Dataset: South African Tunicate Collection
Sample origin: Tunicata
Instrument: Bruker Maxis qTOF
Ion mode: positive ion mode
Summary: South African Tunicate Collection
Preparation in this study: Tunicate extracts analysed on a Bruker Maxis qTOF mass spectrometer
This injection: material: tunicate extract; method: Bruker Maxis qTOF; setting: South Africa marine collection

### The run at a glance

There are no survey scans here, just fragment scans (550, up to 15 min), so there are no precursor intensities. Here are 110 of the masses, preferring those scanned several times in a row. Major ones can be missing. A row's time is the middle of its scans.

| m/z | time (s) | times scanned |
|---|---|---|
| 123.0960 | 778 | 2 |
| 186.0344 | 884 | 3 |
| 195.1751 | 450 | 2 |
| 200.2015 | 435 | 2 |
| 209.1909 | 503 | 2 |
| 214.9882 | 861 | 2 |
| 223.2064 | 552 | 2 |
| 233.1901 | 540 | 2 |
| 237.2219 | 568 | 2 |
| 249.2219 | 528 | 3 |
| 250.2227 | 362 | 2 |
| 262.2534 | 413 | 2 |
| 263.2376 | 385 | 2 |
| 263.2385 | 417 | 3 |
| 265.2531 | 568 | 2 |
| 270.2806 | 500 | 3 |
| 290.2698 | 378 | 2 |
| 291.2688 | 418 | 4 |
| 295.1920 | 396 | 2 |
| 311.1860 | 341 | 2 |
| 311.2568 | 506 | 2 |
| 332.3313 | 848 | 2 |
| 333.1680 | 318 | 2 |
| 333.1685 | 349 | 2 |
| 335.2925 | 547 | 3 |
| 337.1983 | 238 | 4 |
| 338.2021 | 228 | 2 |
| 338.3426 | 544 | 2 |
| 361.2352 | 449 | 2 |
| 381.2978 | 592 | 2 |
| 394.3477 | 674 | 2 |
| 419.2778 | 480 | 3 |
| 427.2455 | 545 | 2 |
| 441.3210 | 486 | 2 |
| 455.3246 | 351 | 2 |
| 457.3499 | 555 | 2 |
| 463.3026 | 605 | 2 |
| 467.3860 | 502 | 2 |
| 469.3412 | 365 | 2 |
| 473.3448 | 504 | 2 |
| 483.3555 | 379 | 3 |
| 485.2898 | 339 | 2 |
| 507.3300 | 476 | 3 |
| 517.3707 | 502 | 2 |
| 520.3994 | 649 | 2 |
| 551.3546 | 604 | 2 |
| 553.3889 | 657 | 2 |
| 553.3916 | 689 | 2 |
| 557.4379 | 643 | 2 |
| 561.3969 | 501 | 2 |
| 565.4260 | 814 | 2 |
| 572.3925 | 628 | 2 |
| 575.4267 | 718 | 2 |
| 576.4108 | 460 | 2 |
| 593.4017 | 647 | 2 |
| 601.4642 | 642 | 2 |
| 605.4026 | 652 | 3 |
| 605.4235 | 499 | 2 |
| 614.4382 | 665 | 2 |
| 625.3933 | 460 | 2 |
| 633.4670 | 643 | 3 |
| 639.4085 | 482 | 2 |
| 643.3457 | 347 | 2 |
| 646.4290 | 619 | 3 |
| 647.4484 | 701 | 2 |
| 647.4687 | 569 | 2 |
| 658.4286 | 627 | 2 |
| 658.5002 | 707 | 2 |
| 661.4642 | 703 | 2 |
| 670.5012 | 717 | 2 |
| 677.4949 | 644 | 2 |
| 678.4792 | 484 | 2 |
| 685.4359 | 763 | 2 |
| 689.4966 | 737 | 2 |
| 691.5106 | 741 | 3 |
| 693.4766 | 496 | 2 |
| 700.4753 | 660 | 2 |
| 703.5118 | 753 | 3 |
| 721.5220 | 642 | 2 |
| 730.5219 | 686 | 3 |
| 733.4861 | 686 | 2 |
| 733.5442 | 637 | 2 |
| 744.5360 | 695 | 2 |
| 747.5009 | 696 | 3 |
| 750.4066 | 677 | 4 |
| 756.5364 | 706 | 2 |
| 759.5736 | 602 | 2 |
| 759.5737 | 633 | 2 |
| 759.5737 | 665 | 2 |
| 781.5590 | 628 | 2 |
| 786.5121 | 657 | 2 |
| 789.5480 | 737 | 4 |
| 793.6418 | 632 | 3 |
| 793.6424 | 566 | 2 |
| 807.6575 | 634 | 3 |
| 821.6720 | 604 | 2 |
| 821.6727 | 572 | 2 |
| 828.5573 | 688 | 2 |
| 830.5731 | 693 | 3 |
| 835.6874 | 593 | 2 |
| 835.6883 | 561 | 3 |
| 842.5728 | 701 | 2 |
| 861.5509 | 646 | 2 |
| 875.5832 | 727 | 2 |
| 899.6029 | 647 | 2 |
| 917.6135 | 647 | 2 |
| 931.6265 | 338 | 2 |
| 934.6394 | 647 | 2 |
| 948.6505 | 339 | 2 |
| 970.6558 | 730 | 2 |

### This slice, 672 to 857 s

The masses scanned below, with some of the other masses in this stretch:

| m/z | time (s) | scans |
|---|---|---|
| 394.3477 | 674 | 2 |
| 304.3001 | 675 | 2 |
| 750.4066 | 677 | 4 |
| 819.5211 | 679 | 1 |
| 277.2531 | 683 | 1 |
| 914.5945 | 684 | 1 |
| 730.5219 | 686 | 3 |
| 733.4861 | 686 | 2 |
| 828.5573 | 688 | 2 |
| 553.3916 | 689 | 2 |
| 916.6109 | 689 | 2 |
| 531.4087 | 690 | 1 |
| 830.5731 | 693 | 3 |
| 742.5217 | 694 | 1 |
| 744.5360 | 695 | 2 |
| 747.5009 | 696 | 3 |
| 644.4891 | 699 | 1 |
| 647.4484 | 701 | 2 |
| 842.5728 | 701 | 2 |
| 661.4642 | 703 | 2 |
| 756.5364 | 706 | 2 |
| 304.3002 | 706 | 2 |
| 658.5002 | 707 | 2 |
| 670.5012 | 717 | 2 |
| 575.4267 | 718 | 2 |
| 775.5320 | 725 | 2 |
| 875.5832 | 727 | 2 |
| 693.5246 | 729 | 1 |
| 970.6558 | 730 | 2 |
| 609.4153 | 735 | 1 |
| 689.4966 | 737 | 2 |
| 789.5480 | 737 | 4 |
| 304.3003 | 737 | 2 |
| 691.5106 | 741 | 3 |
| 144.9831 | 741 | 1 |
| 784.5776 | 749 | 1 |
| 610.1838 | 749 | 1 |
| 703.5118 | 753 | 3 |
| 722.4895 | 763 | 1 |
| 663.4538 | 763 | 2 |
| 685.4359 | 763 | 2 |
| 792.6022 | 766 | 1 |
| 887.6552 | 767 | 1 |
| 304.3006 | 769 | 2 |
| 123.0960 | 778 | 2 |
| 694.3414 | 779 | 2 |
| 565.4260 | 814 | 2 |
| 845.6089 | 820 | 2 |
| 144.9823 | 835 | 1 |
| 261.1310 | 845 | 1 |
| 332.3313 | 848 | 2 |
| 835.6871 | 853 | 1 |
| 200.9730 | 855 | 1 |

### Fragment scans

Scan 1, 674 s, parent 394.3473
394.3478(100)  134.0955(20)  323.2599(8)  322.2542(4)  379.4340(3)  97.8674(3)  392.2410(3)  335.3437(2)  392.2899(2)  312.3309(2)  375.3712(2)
[M+H]+ of C28H43N; best candidate, uncertain: DODPA, CC(C)(C)CC(C)(C)c1ccc(Nc2ccc(C(C)(C)CC(C)(C)C)cc2)cc1. A better scan would help confirm this.
Ranked candidates for C28H43N [M+H]+:
  66% DODPA, CC(C)(C)CC(C)(C)c1ccc(Nc2ccc(C(C)(C)CC(C)(C)C)cc2)cc1
  11% CCCCCC(C)(C)c1ccc(Nc2ccc(C(C)(C)CCCCC)cc2)cc1
  4% CCC(C)(C)C(C)(C)c1ccc(Nc2ccc(C(C)(C)C(C)(C)CC)cc2)cc1
  19% something else

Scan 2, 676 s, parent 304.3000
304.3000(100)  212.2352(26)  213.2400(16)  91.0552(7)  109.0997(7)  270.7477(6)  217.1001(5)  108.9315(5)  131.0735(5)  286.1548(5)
Best ion formula, uncertain: C21H38N+. A better scan would help confirm this.

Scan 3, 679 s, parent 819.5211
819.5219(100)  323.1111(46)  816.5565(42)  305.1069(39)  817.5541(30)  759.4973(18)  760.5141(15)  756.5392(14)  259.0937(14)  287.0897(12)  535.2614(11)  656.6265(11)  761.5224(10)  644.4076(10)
C44H76NaO12+; most likely C44H76O12 as [M+Na]+. No structure assigned.

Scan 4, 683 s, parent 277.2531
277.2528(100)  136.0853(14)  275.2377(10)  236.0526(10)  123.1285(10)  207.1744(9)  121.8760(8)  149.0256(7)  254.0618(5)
Best ion formula, uncertain: C19H33O+. A better scan would help confirm this.

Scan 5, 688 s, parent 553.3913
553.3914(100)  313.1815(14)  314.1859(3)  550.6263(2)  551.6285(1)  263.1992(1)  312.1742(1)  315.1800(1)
C30H58NaO5S+; most likely C30H58O5S as [M+Na]+. No structure assigned.
Ranked candidates for C30H58O5S [M+Na]+:
  37% Didodecyl 3,3'-sulphinylbispropionate, CCCCCCCCCCCCOC(=O)CC[S+]([O-])CCC(=O)OCCCCCCCCCCCC
  63% something else

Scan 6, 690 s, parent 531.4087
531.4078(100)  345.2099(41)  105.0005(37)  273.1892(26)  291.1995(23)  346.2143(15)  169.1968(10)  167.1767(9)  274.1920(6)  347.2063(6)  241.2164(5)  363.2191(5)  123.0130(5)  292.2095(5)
Appears at about the same time as scan 5, and the two masses fit one molecule, C30H58O5S, as [M+Na]+ there and [M+H]+ here. [M+H]+ of C30H58O5S; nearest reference CCCCCCCCCCCCOC(=O)CCSCCC(=O)OCCCCCCC(O)CCCCC, or a close isomer. Chain, branch and double-bond positions are not determined.

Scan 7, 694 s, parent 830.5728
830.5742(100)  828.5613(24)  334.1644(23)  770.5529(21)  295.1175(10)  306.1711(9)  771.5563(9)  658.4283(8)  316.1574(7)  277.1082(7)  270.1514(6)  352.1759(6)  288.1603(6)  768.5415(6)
Mass differences fit C2H4O2 to 770.5529.

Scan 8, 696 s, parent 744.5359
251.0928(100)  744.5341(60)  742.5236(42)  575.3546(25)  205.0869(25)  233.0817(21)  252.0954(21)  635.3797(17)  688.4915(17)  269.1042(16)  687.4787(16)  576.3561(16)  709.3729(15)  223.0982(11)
Tentative formulas, best first: C44H74NO8+, score 0.11.

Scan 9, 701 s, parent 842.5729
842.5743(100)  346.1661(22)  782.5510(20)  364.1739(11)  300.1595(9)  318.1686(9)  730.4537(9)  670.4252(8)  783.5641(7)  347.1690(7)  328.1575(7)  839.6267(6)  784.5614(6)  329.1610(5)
Mass differences fit C2H4O2 to 782.5510.

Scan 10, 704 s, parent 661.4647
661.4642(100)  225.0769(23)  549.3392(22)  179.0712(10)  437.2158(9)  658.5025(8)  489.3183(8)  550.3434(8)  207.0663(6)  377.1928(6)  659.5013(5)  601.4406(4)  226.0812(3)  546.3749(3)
Best ion formula, uncertain: C37H66NaO8+.

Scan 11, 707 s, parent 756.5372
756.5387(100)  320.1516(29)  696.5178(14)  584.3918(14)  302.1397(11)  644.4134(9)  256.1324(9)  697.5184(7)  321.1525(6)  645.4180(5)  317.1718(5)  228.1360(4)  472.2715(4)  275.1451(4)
Mass differences fit C2H4O2 to 696.5178.

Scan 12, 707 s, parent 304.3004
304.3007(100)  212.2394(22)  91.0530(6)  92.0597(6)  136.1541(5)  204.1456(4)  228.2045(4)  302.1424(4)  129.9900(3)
The ion is C21H38N+. A better scan would help confirm this.

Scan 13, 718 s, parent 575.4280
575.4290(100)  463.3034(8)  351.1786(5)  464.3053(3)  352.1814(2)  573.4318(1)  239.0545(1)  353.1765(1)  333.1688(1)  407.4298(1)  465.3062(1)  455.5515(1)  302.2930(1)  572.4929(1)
C33H60NaO6+; most likely C33H60O6 as [M+Na]+. No structure assigned. A better scan would help confirm this.
Ranked candidates for C33H60O6 [M+Na]+:
  22% tris(2-ethylhexyl) cyclohexane-1,2,4-tricarboxylate, CCCCC(CC)COC(=O)C1CCC(C(=O)OCC(CC)CCCC)C(C(=O)OCC(CC)CCCC)C1
  7% tris(2-ethylhexyl) cyclohexane-1,3,5-tricarboxylate, CCCCC(CC)COC(=O)C1CC(C(=O)OCC(CC)CCCC)CC(C(=O)OCC(CC)CCCC)C1
  3% tris(2-ethylhexyl) cyclohexane-1,2,3-tricarboxylate, CCCCC(CC)COC(=O)C1CCCC(C(=O)OCC(CC)CCCC)C1C(=O)OCC(CC)CCCC
  68% something else

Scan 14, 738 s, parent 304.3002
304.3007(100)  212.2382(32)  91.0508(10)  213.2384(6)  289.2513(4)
Likely Benzododecinium, CCCCCCCCCCCC[N+](C)(C)Cc1ccccc1 or a close isomer (C21H38N, [M]+).
Ranked candidates for C21H38N [M]+:
  47% Benzododecinium, CCCCCCCCCCCC[N+](C)(C)Cc1ccccc1
  53% something else

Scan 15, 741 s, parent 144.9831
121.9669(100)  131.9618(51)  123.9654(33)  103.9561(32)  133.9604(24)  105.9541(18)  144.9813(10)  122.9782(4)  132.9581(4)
Likely inorganic or metal-containing ion.

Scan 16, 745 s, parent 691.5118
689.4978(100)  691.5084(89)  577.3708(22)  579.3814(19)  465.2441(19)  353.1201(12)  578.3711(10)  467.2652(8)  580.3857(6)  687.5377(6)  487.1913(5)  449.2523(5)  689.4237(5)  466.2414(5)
Tentative formulas, best first: C39H72NaO8+, score 0.11.

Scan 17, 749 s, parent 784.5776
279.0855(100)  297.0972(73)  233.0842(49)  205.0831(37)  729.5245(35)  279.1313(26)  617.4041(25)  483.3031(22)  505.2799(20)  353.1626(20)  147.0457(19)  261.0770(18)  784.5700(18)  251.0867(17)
Best ion formula, uncertain: C44H83NO8P+. A better scan would help confirm this.

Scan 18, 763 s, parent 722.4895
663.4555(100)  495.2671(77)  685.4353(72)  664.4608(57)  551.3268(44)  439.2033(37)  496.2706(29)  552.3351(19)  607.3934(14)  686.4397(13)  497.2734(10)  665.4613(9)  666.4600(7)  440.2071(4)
Best ion formula, uncertain: C44H69NO5P+.

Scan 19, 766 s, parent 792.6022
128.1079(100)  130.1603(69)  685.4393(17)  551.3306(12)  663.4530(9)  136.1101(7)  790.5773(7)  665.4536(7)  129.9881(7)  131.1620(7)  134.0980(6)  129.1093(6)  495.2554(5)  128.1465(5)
By mass alone: 134.0980 C9H12N+, 130.1603 C8H20N+.

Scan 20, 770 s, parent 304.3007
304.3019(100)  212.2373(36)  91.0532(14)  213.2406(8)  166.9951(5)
Likely Benzododecinium, CCCCCCCCCCCC[N+](C)(C)Cc1ccccc1 or a close isomer (C21H38N, [M]+). Likely class: Benzene and substituted derivatives.
Ranked candidates for C21H38N [M]+:
  47% Benzododecinium, CCCCCCCCCCCC[N+](C)(C)Cc1ccccc1
  53% something else

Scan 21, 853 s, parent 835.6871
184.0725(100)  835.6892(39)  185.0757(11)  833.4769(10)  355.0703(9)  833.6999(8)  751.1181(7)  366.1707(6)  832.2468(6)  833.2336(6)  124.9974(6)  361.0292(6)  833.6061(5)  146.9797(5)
C46H96N2O8P+; most likely C46H95N2O8P as [M+H]+. No structure assigned.

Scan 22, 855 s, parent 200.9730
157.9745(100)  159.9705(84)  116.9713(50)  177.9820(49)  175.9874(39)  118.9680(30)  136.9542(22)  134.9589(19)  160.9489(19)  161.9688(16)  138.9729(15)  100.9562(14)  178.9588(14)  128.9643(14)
Likely inorganic or metal-containing ion.

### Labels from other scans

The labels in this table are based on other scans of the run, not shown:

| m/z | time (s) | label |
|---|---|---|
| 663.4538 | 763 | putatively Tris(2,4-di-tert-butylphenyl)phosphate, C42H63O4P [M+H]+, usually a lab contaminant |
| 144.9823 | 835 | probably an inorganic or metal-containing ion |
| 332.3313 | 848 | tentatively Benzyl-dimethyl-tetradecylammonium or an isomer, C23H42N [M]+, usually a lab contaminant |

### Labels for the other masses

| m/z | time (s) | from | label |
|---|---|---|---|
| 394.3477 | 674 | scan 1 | tentatively DODPA, C28H43N [M+H]+, usually a lab contaminant |
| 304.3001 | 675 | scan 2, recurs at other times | tentatively C21H38N+ (perhaps background, or a peak's tail) |
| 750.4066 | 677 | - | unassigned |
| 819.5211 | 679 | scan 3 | probably C44H76O12 [M+Na]+ |
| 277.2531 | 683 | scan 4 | tentatively C19H33O+ |
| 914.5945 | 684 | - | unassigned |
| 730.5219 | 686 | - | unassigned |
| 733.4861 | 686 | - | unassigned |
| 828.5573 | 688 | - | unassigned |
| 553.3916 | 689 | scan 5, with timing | probably [M+Na]+ of the molecule that gives 531.4087 (tentatively CCCCCCCCCCCCOC(=O)CCSCCC(=O)OCCCCCCC(O)CCCCC or an isomer), usually a lab contaminant |
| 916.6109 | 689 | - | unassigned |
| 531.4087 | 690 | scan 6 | tentatively CCCCCCCCCCCCOC(=O)CCSCCC(=O)OCCCCCCC(O)CCCCC or an isomer, C30H58O5S [M+H]+, usually a lab contaminant |
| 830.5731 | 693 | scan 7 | unassigned |
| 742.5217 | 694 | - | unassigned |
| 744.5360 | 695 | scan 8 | unassigned |
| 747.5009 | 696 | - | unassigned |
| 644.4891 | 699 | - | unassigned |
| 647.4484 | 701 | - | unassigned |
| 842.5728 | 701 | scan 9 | unassigned |
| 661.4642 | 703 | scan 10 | tentatively C37H66NaO8+ |
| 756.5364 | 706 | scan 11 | unassigned |
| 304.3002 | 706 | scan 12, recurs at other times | probably C21H38N+ (perhaps background, or a peak's tail) |
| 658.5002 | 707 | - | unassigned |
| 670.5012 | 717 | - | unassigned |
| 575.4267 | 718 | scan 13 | probably C33H60O6 [M+Na]+ |
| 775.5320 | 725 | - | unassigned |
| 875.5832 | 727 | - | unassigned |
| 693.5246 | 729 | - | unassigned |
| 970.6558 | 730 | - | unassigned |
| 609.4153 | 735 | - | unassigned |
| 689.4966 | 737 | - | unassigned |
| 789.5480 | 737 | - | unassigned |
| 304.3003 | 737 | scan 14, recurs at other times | likely Benzododecinium or an isomer, C21H38N [M]+, usually a lab contaminant (perhaps background, or a peak's tail) |
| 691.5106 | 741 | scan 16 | unassigned |
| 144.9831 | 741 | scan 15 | probably an inorganic or metal-containing ion |
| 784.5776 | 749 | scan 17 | tentatively C44H83NO8P+ |
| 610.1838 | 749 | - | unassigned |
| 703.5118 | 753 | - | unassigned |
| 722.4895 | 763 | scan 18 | tentatively C44H69NO5P+ |
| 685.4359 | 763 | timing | probably [M+Na]+ of the molecule that gives 663.4538 (putatively Tris(2,4-di-tert-butylphenyl)phosphate), usually a lab contaminant |
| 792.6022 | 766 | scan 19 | unassigned |
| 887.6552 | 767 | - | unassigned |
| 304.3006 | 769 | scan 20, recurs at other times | likely Benzododecinium or an isomer, C21H38N [M]+, usually a lab contaminant (perhaps background, or a peak's tail) |
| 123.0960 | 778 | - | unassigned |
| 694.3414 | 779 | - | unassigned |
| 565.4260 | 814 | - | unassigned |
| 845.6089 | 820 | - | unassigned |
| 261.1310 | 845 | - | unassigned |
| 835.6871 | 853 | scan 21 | probably C46H95N2O8P [M+H]+ |
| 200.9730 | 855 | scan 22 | probably an inorganic or metal-containing ion |

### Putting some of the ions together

- At 690 s, 2 masses probably come from one molecule, tentatively CCCCCCCCCCCCOC(=O)CCSCCC(=O)OCCCCCCC(O)CCCCC or an isomer (C30H58O5S), usually a lab contaminant: 531.4087 [M+H]+ and 553.3916 [M+Na]+.
- At 763 s, 2 masses probably come from one molecule, putatively Tris(2,4-di-tert-butylphenyl)phosphate (C42H63O4P), usually a lab contaminant: 663.4538 [M+H]+ and 685.4359 [M+Na]+.